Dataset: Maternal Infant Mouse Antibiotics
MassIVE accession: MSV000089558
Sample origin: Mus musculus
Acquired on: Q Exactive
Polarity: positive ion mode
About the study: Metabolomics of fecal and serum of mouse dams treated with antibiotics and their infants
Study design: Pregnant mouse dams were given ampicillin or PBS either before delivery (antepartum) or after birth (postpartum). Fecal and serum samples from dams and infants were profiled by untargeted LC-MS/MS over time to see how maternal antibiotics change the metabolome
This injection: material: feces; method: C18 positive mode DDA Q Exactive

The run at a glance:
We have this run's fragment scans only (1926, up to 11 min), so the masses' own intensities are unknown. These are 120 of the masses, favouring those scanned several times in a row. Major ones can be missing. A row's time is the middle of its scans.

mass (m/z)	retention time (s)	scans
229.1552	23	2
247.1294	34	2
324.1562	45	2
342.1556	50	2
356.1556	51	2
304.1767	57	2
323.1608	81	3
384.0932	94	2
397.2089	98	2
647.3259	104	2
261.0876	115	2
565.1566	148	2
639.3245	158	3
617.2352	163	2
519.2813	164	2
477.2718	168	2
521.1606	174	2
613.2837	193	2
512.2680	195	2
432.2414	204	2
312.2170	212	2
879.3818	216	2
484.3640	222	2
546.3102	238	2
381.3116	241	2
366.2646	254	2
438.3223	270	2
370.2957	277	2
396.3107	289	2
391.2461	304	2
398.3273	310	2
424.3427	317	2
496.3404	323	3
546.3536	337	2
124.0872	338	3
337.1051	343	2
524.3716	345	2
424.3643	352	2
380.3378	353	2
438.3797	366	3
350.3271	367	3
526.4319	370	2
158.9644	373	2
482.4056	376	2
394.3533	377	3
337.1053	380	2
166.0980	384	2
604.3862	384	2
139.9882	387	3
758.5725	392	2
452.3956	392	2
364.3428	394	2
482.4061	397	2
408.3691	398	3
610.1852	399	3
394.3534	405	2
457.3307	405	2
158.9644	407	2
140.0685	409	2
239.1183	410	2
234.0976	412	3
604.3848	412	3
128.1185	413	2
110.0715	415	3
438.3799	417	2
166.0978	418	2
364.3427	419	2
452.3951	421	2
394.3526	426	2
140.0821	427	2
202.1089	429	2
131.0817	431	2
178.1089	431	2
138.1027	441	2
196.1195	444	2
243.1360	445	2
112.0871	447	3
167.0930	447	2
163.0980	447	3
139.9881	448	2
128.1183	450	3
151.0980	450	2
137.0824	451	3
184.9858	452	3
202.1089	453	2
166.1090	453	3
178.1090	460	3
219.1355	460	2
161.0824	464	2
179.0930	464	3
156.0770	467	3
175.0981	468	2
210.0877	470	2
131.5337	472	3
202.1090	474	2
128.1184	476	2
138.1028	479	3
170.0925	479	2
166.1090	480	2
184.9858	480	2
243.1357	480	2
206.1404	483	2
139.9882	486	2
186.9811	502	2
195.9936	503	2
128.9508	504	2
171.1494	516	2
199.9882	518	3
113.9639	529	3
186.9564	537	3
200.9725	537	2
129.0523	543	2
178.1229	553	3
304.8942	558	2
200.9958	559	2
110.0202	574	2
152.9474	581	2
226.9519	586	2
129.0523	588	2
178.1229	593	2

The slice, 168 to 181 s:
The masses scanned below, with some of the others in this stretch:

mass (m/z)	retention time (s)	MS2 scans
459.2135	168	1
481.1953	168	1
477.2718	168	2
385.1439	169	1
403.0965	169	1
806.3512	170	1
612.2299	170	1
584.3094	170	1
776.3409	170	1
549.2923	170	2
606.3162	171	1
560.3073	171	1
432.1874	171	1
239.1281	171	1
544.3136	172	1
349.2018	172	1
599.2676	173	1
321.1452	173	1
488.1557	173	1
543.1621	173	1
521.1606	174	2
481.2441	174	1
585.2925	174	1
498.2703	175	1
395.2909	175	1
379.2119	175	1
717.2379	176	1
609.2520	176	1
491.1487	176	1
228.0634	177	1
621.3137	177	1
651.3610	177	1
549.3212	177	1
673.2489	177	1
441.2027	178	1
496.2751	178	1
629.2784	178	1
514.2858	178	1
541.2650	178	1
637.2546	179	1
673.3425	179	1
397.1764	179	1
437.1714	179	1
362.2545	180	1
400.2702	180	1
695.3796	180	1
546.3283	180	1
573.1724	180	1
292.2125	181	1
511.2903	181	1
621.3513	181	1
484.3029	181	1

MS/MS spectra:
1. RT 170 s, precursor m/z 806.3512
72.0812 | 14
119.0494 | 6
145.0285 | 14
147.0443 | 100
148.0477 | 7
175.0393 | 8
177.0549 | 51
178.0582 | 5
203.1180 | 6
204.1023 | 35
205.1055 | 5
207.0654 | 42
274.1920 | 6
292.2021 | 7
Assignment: Ion formula C42H52N3O13+; adduct and structure open.
Peaks:
292.2021 C16H26N3O2+
274.1920 C16H24N3O+
207.0654 C11H11O4+
204.1023 C12H14NO2+
203.1180 C12H15N2O+
177.0549 C10H9O3+
175.0393 C10H7O3+
147.0443 C9H7O2+
145.0285 C9H5O2+
119.0494 C8H7O+
72.0812 C4H10N+

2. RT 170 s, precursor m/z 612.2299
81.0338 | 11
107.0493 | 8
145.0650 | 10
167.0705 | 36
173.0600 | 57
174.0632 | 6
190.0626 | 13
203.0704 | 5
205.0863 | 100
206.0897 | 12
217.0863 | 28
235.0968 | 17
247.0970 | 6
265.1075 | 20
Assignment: C28H38NO14+; most likely C28H34O14 as [M+NH4]+. No structure assigned. Class: Lignan glycosides.
Peaks:
265.1075 C14H17O5+
247.0970 C14H15O4+
235.0968 C13H15O4+
217.0863 C13H13O3+
205.0863 C12H13O3+
203.0704 C12H11O3+
190.0626 C11H10O3+•
173.0600 C11H9O2+
167.0705 C9H11O3+
145.0650 C10H9O+
107.0493 C7H7O+
81.0338 C5H5O+
Ranked candidates for C28H34O14 [M+NH4]+:
COc1cc(C2OCC3C(c4cc(OC)c(OC5OC(C(=O)O)C(O)C(O)C5O)c(OC)c4)OCC23)cc(OC)c1O (in silico), p=10%
other, p=90%

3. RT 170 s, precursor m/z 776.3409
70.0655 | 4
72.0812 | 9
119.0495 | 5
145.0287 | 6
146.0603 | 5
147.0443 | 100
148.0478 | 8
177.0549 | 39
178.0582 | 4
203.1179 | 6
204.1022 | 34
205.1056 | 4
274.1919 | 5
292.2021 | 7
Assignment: Ion formula C41H50N3O12+; adduct and structure open.
Peaks:
292.2021 C16H26N3O2+
274.1919 C16H24N3O+
204.1022 C12H14NO2+
203.1179 C12H15N2O+
177.0549 C10H9O3+
147.0443 C9H7O2+
146.0603 C9H8NO+
145.0287 C9H5O2+
119.0495 C8H7O+
72.0812 C4H10N+

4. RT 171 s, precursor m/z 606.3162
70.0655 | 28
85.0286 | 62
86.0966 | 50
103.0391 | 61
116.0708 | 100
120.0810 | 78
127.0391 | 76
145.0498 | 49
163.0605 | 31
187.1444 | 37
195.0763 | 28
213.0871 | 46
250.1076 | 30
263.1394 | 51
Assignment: C29H44N5O9+; most likely C29H43N5O9 as [M+H]+. No structure assigned. A better scan would help confirm this.
Peaks:
263.1394 C14H19N2O3+
250.1076 C13H16NO4+
213.0871 C9H13N2O4+
195.0763 C9H11N2O3+
187.1444 C9H19N2O2+
163.0605 C6H11O5+
145.0498 C6H9O4+
127.0391 C6H7O3+
120.0810 C8H10N+
116.0708 C5H10NO2+
103.0391 C4H7O3+
86.0966 C5H12N+
85.0286 C4H5O2+
70.0655 C4H8N+
Ranked candidates for C29H43N5O9 [M+H]+:
CC(C)CC(NC(=O)C(NC(=O)CCC(N)C(=O)O)C(C)O)C(=O)NC(Cc1ccccc1)C(=O)N1CCCC1C(=O)O (in silico), p=9%
CC(C)CC(NC(=O)C(NC(=O)C(N)CCC(=O)O)C(C)O)C(=O)NC(Cc1ccccc1)C(=O)N1CCCC1C(=O)O (in silico), p=5%
other, p=86%

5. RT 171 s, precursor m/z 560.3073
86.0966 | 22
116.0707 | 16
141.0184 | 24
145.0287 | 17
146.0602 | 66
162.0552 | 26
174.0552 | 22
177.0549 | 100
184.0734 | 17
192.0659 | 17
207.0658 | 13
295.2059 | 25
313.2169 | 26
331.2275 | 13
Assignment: Tentative composition C27H46NO11+.
Peaks:
331.2275 C21H31O3+
295.2059 C21H27O+
207.0658 C11H11O4+
192.0659 C10H10NO3+
177.0549 C10H9O3+
174.0552 C10H8NO2+
162.0552 C9H8NO2+
145.0287 C9H5O2+
141.0184 C6H5O4+

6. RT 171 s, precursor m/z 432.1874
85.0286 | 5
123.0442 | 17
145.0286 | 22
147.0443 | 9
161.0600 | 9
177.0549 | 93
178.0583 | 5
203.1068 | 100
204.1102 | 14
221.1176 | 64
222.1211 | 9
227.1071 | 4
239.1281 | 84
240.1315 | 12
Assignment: C19H30NO10+; most likely C19H26O10 as [M+NH4]+. No structure assigned.
Peaks:
239.1281 C13H19O4+
227.1071 C15H15O2+
221.1176 C13H17O3+
203.1068 C13H15O2+
177.0549 C10H9O3+
161.0600 C10H9O2+
147.0443 C9H7O2+
145.0286 C9H5O2+
123.0442 C7H7O2+
85.0286 C4H5O2+

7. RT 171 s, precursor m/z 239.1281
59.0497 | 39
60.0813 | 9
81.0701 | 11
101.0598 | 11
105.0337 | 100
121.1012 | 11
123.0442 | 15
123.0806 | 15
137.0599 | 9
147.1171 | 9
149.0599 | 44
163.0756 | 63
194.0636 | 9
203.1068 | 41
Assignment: Tentative composition C13H19O4+.
Peaks:
203.1068 C13H15O2+
163.0756 C10H11O2+
149.0599 C9H9O2+
147.1171 C11H15+
137.0599 C8H9O2+
123.0806 C8H11O+
123.0442 C7H7O2+
121.1012 C9H13+
105.0337 C7H5O+
101.0598 C5H9O2+
81.0701 C6H9+
59.0497 C3H7O+

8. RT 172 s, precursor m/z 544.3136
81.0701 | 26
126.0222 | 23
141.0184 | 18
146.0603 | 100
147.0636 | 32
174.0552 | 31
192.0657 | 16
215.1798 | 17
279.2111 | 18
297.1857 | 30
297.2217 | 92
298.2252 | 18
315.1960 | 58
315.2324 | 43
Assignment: Ion formula C27H46NO10+; adduct and structure open. Class: Steroids and steroid derivatives.
Peaks:
315.2324 C21H31O2+
297.2217 C21H29O+
297.1857 C20H25O2+
279.2111 C21H27+
215.1798 C16H23+
192.0657 C10H10NO3+
174.0552 C10H8NO2+
141.0184 C6H5O4+
81.0701 C6H9+

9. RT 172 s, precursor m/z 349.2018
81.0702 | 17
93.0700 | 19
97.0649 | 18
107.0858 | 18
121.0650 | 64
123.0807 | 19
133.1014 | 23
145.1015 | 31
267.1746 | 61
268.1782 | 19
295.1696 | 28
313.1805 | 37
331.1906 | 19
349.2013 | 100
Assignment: The ion is best explained as C20H29O5+.
Peaks:
349.2013 C20H29O5+ precursor
331.1906 C20H27O4+
313.1805 C20H25O3+
295.1696 C20H23O2+
267.1746 C19H23O+
145.1015 C11H13+
133.1014 C10H13+
123.0807 C8H11O+
121.0650 C8H9O+
107.0858 C8H11+
97.0649 C6H9O+
93.0700 C7H9+
81.0702 C6H9+

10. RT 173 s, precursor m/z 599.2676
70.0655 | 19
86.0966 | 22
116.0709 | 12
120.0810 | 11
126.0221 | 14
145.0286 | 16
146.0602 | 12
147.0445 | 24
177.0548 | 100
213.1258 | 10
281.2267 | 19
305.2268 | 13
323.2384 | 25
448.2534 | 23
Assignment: Small ions: 120.0810 C8H10N+, 116.0709 C5H10NO2+, 86.0966 C5H12N+, 70.0655 C4H8N+. Possible markers: 86.0966 (leucine or isoleucine immonium), 70.0655 (proline immonium). No formula scored well. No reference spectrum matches.

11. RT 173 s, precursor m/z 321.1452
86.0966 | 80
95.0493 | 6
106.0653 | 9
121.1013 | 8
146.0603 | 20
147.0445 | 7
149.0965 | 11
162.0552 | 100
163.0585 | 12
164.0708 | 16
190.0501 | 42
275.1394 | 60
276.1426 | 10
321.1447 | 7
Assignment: C16H21N2O5+; most likely C16H20N2O5 as [M+H]+. No structure assigned. Class: Carboxylic acids and derivatives.
Peaks:
321.1447 C16H21N2O5+ precursor
275.1394 C15H19N2O3+
190.0501 C10H8NO3+
164.0708 C9H10NO2+
162.0552 C9H8NO2+
149.0965 C10H13O+
147.0445 C9H7O2+
146.0603 C9H8NO+
121.1013 C9H13+
106.0653 C7H8N+
95.0493 C6H7O+
86.0966 C5H12N+

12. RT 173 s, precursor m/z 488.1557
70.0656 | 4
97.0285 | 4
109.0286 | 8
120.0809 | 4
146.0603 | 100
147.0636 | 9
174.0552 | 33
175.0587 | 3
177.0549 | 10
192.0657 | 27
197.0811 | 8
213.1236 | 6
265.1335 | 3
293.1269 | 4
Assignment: C24H26NO10+; most likely C24H25NO10 as [M+H]+. No structure assigned.
Peaks:
197.0811 C10H13O4+
192.0657 C10H10NO3+
177.0549 C10H9O3+
174.0552 C10H8NO2+
146.0603 C9H8NO+
109.0286 C6H5O2+
70.0656 C4H8N+

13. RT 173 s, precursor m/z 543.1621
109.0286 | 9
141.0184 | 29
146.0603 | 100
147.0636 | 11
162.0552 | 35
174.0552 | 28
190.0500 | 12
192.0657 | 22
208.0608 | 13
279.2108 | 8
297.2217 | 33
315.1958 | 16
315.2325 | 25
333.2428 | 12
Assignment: Small ions: 141.0184 C6H5O4+, 109.0286 C6H5O2+. Candidate ion formulas, none certain: C27H31N2O6S2+, score 0.10. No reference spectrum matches.

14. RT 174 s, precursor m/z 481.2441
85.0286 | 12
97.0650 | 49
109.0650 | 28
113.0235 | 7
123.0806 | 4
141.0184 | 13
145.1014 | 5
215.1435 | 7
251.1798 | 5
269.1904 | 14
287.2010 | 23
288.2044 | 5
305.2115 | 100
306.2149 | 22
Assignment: C25H37O9+; most likely C25H36O9 as [M+H]+. No structure assigned.
Peaks:
305.2115 C19H29O3+
287.2010 C19H27O2+
269.1904 C19H25O+
251.1798 C19H23+
215.1435 C15H19O+
145.1014 C11H13+
141.0184 C6H5O4+
123.0806 C8H11O+
113.0235 C5H5O3+
109.0650 C7H9O+
97.0650 C6H9O+
85.0286 C4H5O2+

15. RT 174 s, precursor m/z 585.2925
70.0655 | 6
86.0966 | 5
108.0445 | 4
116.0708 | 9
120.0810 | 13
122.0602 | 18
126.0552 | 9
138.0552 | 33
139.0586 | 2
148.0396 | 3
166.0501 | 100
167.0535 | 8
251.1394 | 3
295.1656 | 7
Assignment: Tentative composition C30H41N4O8+. This ion alone may not settle the call.
Peaks:
295.1656 C15H23N2O4+
166.0501 C8H8NO3+
138.0552 C7H8NO2+
126.0552 C6H8NO2+
122.0602 C7H8NO+
120.0810 C8H10N+
116.0708 C5H10NO2+
86.0966 C5H12N+
70.0655 C4H8N+

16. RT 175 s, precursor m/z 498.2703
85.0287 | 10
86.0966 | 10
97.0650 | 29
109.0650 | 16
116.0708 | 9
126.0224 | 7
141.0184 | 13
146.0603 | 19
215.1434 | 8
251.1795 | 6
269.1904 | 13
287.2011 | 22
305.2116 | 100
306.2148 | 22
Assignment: Elutes with scan 14, and together they fit one molecule, C25H36O9, as [M+H]+ there and [M+NH4]+ here. The ion is then C25H40NO9+.
Peaks:
305.2116 C19H29O3+
287.2011 C19H27O2+
269.1904 C19H25O+
251.1795 C19H23+
215.1434 C15H19O+
141.0184 C6H5O4+
109.0650 C7H9O+
97.0650 C6H9O+
85.0287 C4H5O2+

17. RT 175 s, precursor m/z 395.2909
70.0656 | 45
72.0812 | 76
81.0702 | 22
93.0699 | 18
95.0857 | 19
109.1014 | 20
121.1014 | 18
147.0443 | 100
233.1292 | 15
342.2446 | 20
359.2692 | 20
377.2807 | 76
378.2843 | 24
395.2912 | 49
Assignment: C22H39N2O4+; most likely C22H38N2O4 as [M+H]+. No structure assigned.
Peaks:
395.2912 C22H39N2O4+ precursor
377.2807 C22H37N2O3+
359.2692 C22H35N2O2+
147.0443 C9H7O2+
121.1014 C9H13+
109.1014 C8H13+
95.0857 C7H11+
93.0699 C7H9+
81.0702 C6H9+
72.0812 C4H10N+
70.0656 C4H8N+

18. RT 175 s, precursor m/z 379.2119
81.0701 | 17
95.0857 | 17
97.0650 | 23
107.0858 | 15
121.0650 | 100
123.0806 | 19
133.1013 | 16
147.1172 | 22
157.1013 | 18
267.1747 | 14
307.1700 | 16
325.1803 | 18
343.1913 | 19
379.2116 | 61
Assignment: C21H31O6+; most likely C21H30O6 as [M+H]+. No structure assigned. Class: Steroids and steroid derivatives.
Peaks:
379.2116 C21H31O6+ precursor
343.1913 C21H27O4+
325.1803 C21H25O3+
307.1700 C21H23O2+
267.1747 C19H23O+
157.1013 C12H13+
147.1172 C11H15+
133.1013 C10H13+
123.0806 C8H11O+
121.0650 C8H9O+
107.0858 C8H11+
97.0650 C6H9O+
95.0857 C7H11+
81.0701 C6H9+
Ranked candidates for C21H30O6 [M+H]+:
CC12CCC(=O)C=C1CCC1C2C(O)CC2(C)C1CCC2(O)C(=O)C(O)O, p=14%
18-hydroxycortisol, CC12CCC(=O)C=C1CCC1C2C(O)CC2(CO)C1CCC2(O)C(=O)CO, p=8%
CC12CCC(=O)C=C1CC(O)C1C2C(O)CC2(C)C1CCC2(O)C(=O)CO, p=5%
CC12CCC(=O)C=C1CCC1C2C(O)CC23COC(O)(CO)C2(O)CCC13, p=5%
CC12CCC(=O)C=C1CCC1C2C(O)CC2(C)C(O)(C(=O)CO)CCC12O, p=4%
other, p=64%

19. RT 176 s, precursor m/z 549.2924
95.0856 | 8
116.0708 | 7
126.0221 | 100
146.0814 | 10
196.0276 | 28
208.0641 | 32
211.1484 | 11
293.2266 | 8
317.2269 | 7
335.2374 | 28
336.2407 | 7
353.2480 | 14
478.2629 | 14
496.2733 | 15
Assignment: C27H41N4O8+; most likely C27H40N4O8 as [M+H]+. No structure assigned. Class: Carboxylic acids and derivatives. A better scan would help confirm this.
Peaks:
353.2480 C24H33O2+
335.2374 C24H31O+
317.2269 C24H29+
293.2266 C22H29+
211.1484 C16H19+
208.0641 C13H8N2O+•
146.0814 C6H12NO3+
116.0708 C5H10NO2+
95.0856 C7H11+

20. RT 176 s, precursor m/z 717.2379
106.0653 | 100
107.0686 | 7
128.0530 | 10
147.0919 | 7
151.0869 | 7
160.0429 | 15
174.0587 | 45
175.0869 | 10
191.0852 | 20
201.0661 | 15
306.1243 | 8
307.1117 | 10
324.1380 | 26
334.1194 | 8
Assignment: Tentatively CC1(C)SC(CN(C(=O)O)C(=O)C(NC(=O)C(NC(=O)C(N)c2ccccc2)C2NC(C(=O)O)C(C)(C)S2)c2ccccc2)NC1C(=O)O or a related isomer (C32H40N6O9S2, [M+H]+). Class: Carboxylic acids and derivatives.
Peaks:
175.0869 C10H11N2O+
174.0587 C7H12NO2S+
160.0429 C6H10NO2S+
151.0869 C8H11N2O+
147.0919 C9H11N2+
128.0530 C6H10NS+
106.0653 C7H8N+
Ranked candidates for C32H40N6O9S2 [M+H]+:
CC1(C)SC(CN(C(=O)O)C(=O)C(NC(=O)C(NC(=O)C(N)c2ccccc2)C2NC(C(=O)O)C(C)(C)S2)c2ccccc2)NC1C(=O)O, p=40%
CC1(C)SC(C(NC(=O)C(NC(=O)C(NC(=O)C(N)c2ccccc2)C2NC(C(=O)O)C(C)(C)S2)c2ccccc2)C(=O)O)NC1C(=O)O, p=16%
other, p=44%

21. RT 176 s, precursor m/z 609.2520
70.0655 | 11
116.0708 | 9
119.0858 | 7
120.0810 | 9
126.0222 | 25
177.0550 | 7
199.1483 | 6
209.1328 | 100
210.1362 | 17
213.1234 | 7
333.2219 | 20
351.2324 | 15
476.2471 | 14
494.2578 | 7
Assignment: C26H45N2O10S2+; most likely C26H41NO10S2 as [M+NH4]+. No structure assigned. Class: Steroids and steroid derivatives.
Peaks:
213.1234 C10H17N2O3+
199.1483 C15H19+
177.0550 C10H9O3+
126.0222 C2H8NO3S+
120.0810 C8H10N+
119.0858 C9H11+
116.0708 C5H10NO2+
70.0655 C4H8N+

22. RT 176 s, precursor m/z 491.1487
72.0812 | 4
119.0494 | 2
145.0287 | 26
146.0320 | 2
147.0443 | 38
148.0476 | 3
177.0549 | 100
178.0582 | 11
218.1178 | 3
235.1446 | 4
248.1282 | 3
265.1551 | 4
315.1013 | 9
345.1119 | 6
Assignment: C23H27N2O8S+; most likely C23H26N2O8S as [M+H]+. No structure assigned. Class: Cinnamic acids and derivatives.
Peaks:
235.1446 C13H19N2O2+
177.0549 C10H9O3+
147.0443 C9H7O2+
145.0287 C9H5O2+
Ranked candidates for C23H26N2O8S [M+H]+:
COc1cc(C=CC(=O)NCCCCNC(=O)C=Cc2ccc(OS(=O)(=O)O)cc2)ccc1O (in silico), p=17%
COc1cc(C=CC(=O)N(CCCCN)C(=O)C=Cc2ccc(OS(=O)(=O)O)cc2)ccc1O (in silico), p=3%
other, p=80%

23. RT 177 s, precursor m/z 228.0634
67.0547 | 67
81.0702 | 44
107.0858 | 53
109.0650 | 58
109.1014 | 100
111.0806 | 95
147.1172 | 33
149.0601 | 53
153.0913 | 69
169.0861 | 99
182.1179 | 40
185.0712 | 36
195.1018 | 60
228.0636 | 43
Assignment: Ion formula C11H11NNaO3+; adduct and structure open. This ion alone may not settle the call.

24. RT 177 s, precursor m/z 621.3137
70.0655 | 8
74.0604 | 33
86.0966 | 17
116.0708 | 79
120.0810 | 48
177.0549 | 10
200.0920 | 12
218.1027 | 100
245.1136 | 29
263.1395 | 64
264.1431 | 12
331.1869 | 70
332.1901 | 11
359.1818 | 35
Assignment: C30H45N4O10+; most likely C30H44N4O10 as [M+H]+. No structure assigned.
Peaks:
359.1818 C16H27N2O7+
331.1869 C15H27N2O6+
263.1395 C14H19N2O3+
245.1136 C10H17N2O5+
218.1027 C9H16NO5+
200.0920 C9H14NO4+
177.0549 C10H9O3+
120.0810 C8H10N+
116.0708 C5H10NO2+
86.0966 C5H12N+
74.0604 C3H8NO+
70.0655 C4H8N+

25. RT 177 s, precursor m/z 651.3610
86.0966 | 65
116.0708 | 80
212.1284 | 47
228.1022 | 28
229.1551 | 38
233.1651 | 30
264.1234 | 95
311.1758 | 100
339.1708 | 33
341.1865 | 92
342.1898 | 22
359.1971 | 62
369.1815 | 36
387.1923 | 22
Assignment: Tentative composition C32H51N4O10+.
Peaks:
387.1923 C21H27N2O5+
369.1815 C21H25N2O4+
359.1971 C20H27N2O4+
341.1865 C20H25N2O3+
339.1708 C20H23N2O3+
311.1758 C19H23N2O2+
264.1234 C14H18NO4+
233.1651 C14H21N2O+
229.1551 C11H21N2O3+
228.1022 C14H14NO2+
212.1284 C11H18NO3+
116.0708 C5H10NO2+
86.0966 C5H12N+

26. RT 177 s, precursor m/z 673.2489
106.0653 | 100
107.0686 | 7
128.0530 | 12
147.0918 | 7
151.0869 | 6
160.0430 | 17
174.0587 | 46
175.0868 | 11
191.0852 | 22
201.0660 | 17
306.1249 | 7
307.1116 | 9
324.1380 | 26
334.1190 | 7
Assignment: Tentatively CC1(C)SC(CNC(=O)C(NC(=O)C(NC(=O)C(N)c2ccccc2)C2NC(C(=O)O)C(C)(C)S2)c2ccccc2)NC1C(=O)O or a related isomer (C31H40N6O7S2, [M+H]+). Class: Carboxylic acids and derivatives.
Peaks:
175.0868 C10H11N2O+
174.0587 C7H12NO2S+
160.0430 C6H10NO2S+
151.0869 C8H11N2O+
147.0918 C9H11N2+
128.0530 C6H10NS+
106.0653 C7H8N+
Ranked candidates for C31H40N6O7S2 [M+H]+:
CC1(C)SC(CNC(=O)C(NC(=O)C(NC(=O)C(N)c2ccccc2)C2NC(C(=O)O)C(C)(C)S2)c2ccccc2)NC1C(=O)O, p=41%
other, p=59%

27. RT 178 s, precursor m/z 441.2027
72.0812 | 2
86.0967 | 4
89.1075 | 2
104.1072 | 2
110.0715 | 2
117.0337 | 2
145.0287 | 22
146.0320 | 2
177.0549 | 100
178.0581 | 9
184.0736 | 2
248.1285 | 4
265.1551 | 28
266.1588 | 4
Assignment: Neutral formula C24H28N2O6 ([M+H]+); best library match Diferuloyl putrescine, SMILES O(C)c1cc(C=CC(=O)NCCCCNC(=O)C=Cc2ccc(O)c(OC)c2)ccc1O.
Peaks:
265.1551 C14H21N2O3+ (piece *NCCCCNC(=O)C=Cc1ccc(O)c(OC)c1)
248.1285 C14H18NO3+ (piece *CCCCNC(=O)C=Cc1ccc(O)c(OC)c1)
177.0549 C10H9O3+ feruloyl acylium
145.0287 C9H5O2+
117.0337 C8H5O+

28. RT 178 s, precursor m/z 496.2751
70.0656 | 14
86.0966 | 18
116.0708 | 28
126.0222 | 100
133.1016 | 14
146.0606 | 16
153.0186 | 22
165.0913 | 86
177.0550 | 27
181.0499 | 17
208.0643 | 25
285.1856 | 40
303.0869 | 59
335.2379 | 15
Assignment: Ion formula C26H42NO6S+; adduct and structure open. Class: Steroids and steroid derivatives. A better scan would help confirm this.
Peaks:
335.2379 C24H31O+
285.1856 C19H25O2+
208.0643 C7H14NO4S+
181.0499 C9H9O4+
177.0550 C10H9O3+
165.0913 C10H13O2+
153.0186 C7H5O4+
146.0606 C9H8NO+
133.1016 C10H13+
126.0222 C2H8NO3S+
116.0708 C5H10NO2+
86.0966 C5H12N+
70.0656 C4H8N+
Ranked candidates:
CC(CCC(=O)NCCS(=O)(=O)O)C1CCC2C3CCC4CC(=O)CCC4(C)C3=CC(O)C12C as [M+H]+ (in silico), p=8%
CC(CCC(=O)NCCS(=O)(=O)O)C1CCC2C3C(O)CC4CC(=O)CCC4(C)C3CC(O)C12C as [M+H-H2O]+, p=7%
other, p=85%

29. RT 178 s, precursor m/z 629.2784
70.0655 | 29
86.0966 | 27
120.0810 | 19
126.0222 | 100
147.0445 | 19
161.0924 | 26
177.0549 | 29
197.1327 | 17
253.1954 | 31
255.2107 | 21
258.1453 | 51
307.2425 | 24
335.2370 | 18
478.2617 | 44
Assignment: C26H49N2O11S2+; most likely C26H45NO11S2 as [M+NH4]+. No structure assigned. Class: Steroids and steroid derivatives. A better scan would help confirm this.
Peaks:
255.2107 C19H27+
253.1954 C19H25+
197.1327 C15H17+
177.0549 C10H9O3+
161.0924 C6H13N2O3+
147.0445 C9H7O2+
126.0222 C2H8NO3S+
120.0810 C8H10N+
86.0966 C5H12N+
70.0655 C4H8N+

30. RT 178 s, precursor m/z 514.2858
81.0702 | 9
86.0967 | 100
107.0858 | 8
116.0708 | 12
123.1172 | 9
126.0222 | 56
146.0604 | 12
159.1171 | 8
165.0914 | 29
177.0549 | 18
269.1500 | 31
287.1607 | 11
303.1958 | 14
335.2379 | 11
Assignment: Tentative composition C26H44NO7S+. A better scan would help confirm this.
Peaks:
335.2379 C24H31O+
303.1958 C19H27O3+
177.0549 C10H9O3+
165.0914 C10H13O2+
159.1171 C12H15+
146.0604 C9H8NO+
126.0222 C2H8NO3S+
123.1172 C9H15+
116.0708 C5H10NO2+
107.0858 C8H11+
86.0967 C5H12N+
81.0702 C6H9+
Ranked candidates for C26H43NO7S [M+H]+:
7-oxo-taurodeoxycholate, CC(CCC(=O)NCCS(=O)(=O)O)C1CCC2C3C(=O)CC4CC(O)CCC4(C)C3CC(O)C12C, p=9%
CC(CCC(=O)NCCS(=O)(=O)O)C1CCC2C3C(=O)C(O)C4CC(O)CCC4(C)C3CCC12C (in silico), p=4%
CC(CCC(=O)NCCS(=O)(=O)O)C1CCC23C4C(CC(O)C12C)C1(C)CCC(O)CC1CC43O, p=3%
other, p=84%

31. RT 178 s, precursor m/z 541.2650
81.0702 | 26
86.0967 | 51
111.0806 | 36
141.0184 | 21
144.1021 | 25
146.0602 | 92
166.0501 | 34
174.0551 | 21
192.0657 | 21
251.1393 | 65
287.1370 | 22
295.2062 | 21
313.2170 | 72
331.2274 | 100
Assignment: Tentative composition C26H38N4NaO7+. This ion alone may not settle the call.
Peaks:
331.2274 C21H31O3+
313.2170 C21H29O2+
295.2062 C21H27O+
287.1370 C14H20N2NaO3+
251.1393 C13H19N2O3+
192.0657 C10H10NO3+
174.0551 C10H8NO2+
166.0501 C8H8NO3+
146.0602 C9H8NO+
144.1021 C7H14NO2+
141.0184 C6H5O4+
111.0806 C7H11O+
86.0967 C5H12N+
81.0702 C6H9+

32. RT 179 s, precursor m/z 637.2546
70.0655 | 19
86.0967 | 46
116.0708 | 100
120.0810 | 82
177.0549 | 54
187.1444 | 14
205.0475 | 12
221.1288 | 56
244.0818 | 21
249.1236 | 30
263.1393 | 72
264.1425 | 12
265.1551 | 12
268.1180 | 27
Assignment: Small ions: 120.0810 C8H10N+, 116.0708 C5H10NO2+, 86.0967 C5H12N+, 70.0655 C4H8N+. Possible markers: 120.0810 (phenylalanine immonium), 70.0655 (proline immonium). No formula scored well. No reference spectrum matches.

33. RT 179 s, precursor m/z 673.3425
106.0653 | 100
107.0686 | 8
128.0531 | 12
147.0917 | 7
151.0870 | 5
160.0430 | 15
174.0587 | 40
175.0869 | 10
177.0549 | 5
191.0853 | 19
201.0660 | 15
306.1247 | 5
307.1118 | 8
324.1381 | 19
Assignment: C32H50N4NaO10+; most likely C32H50N4O10 as [M+Na]+. No structure assigned. This ion alone may not settle the call.
Peaks:
306.1247 C18H16N3O2+
201.0660 C11H9N2O2+
191.0853 C15H11+
177.0549 C10H9O3+
175.0869 C10H11N2O+
151.0870 C8H11N2O+
147.0917 C9H11N2+
106.0653 C7H8N+

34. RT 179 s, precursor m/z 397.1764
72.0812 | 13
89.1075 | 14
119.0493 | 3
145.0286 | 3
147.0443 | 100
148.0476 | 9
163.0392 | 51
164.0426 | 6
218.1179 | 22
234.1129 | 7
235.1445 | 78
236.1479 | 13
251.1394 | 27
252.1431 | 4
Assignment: Likely O=C(C=Cc1ccc(O)cc1)NCCCCNC(=O)C=Cc1ccc(O)c(O)c1 (C22H24N2O5, [M+H]+). Class: Cinnamic acids and derivatives.
Peaks:
251.1394 C13H19N2O3+ (piece *NCCCCNC(=O)C=Cc1ccc(O)c(O)c1)
235.1445 C13H19N2O2+ (piece *NCCCCNC(=O)C=Cc1ccc(O)cc1)
234.1129 C13H16NO3+ (piece *CCCCNC(=O)C=Cc1ccc(O)c(O)c1)
218.1179 C13H16NO2+ (piece *CCCCNC(=O)C=Cc1ccc(O)cc1)
163.0392 C9H7O3+ caffeoyl acylium
147.0443 C9H7O2+ coumaroyl acylium
89.1075 C4H13N2+
72.0812 C4H10N+
Ranked candidates for C22H24N2O5 [M+H]+:
O=C(C=Cc1ccc(O)cc1)NCCCCNC(=O)C=Cc1ccc(O)c(O)c1, p=75%
other, p=25%

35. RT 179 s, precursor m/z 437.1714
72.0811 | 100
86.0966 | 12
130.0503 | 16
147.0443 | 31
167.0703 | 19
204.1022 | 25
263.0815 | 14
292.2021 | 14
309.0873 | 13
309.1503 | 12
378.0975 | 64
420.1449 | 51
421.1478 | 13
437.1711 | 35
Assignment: Tentative composition C24H25N2O6+. A better scan would help confirm this.
Peaks:
437.1711 C24H25N2O6+ precursor
420.1449 C24H22NO6+
378.0975 C21H16NO6+
309.0873 C17H13N2O4+
263.0815 C16H11N2O2+
204.1022 C12H14NO2+
167.0703 C9H11O3+
147.0443 C9H7O2+
130.0503 C5H8NO3+
86.0966 C5H12N+
72.0811 C4H10N+

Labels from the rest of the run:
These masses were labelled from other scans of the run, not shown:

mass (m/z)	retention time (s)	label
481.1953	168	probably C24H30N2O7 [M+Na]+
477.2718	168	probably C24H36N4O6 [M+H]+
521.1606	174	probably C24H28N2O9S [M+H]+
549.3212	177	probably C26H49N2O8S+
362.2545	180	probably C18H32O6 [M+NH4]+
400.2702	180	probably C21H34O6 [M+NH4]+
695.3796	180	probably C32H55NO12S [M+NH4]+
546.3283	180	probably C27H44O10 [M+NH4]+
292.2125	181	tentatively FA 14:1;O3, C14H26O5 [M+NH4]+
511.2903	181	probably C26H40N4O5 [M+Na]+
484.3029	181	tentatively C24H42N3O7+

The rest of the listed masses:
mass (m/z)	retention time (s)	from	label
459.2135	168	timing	probably [M+H]+ of the molecule that gives 481.1953 (C24H30N2O7)
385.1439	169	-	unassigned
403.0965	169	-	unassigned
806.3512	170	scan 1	C42H52N3O13+
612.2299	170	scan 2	probably C28H34O14 [M+NH4]+
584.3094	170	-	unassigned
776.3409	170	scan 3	C41H50N3O12+
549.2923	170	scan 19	probably C27H40N4O8 [M+H]+
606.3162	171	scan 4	probably C29H43N5O9 [M+H]+
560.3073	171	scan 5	tentatively C27H46NO11+
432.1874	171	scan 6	probably C19H26O10 [M+NH4]+
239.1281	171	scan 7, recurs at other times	tentatively C13H19O4+ (perhaps background, or a peak's tail)
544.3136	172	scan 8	C27H46NO10+
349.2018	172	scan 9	C20H29O5+
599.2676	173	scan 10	unassigned
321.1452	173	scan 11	probably C16H20N2O5 [M+H]+
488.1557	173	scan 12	probably C24H25NO10 [M+H]+
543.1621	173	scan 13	unassigned
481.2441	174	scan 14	probably C25H36O9 [M+H]+
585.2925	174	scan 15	tentatively C30H41N4O8+
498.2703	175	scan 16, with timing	probably [M+NH4]+ of the molecule that gives 481.2441 (C25H36O9)
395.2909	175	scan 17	probably C22H38N2O4 [M+H]+
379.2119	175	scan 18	probably C21H30O6 [M+H]+
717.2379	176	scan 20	tentatively CC1(C)SC(CN(C(=O)O)C(=O)C(NC(=O)C(NC(=O)C(N)c2ccccc2)C2NC(C(=O)O)C(C)(C)S2)c2ccccc2)NC1C(=O)O or an isomer, C32H40N6O9S2 [M+H]+
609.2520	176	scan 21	probably C26H41NO10S2 [M+NH4]+
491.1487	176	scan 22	probably C23H26N2O8S [M+H]+
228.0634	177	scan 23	probably C11H11NNaO3+
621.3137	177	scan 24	probably C30H44N4O10 [M+H]+
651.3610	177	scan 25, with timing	probably [M+H]+ of the molecule that gives 673.3425 (C32H50N4O10)
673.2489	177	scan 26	tentatively CC1(C)SC(CNC(=O)C(NC(=O)C(NC(=O)C(N)c2ccccc2)C2NC(C(=O)O)C(C)(C)S2)c2ccccc2)NC1C(=O)O or an isomer, C31H40N6O7S2 [M+H]+
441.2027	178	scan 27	putatively Diferuloyl putrescine, C24H28N2O6 [M+H]+
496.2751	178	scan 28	probably C26H42NO6S+
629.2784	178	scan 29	probably C26H45NO11S2 [M+NH4]+
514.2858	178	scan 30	tentatively C26H44NO7S+
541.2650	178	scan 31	tentatively C26H38N4NaO7+
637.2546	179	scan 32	unassigned
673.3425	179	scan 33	probably C32H50N4O10 [M+Na]+
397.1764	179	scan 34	likely O=C(C=Cc1ccc(O)cc1)NCCCCNC(=O)C=Cc1ccc(O)c(O)c1, C22H24N2O5 [M+H]+
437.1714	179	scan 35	tentatively C24H25N2O6+
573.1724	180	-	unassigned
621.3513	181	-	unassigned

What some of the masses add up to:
- At 168 s, 2 masses probably come from one molecule, C24H30N2O7: 481.1953 [M+Na]+ and 459.2135 [M+H]+.
- At 174 s, 2 masses probably come from one molecule, C25H36O9: 481.2441 [M+H]+ and 498.2703 [M+NH4]+.
- At 179 s, 2 masses probably come from one molecule, C32H50N4O10: 673.3425 [M+Na]+ and 651.3610 [M+H]+.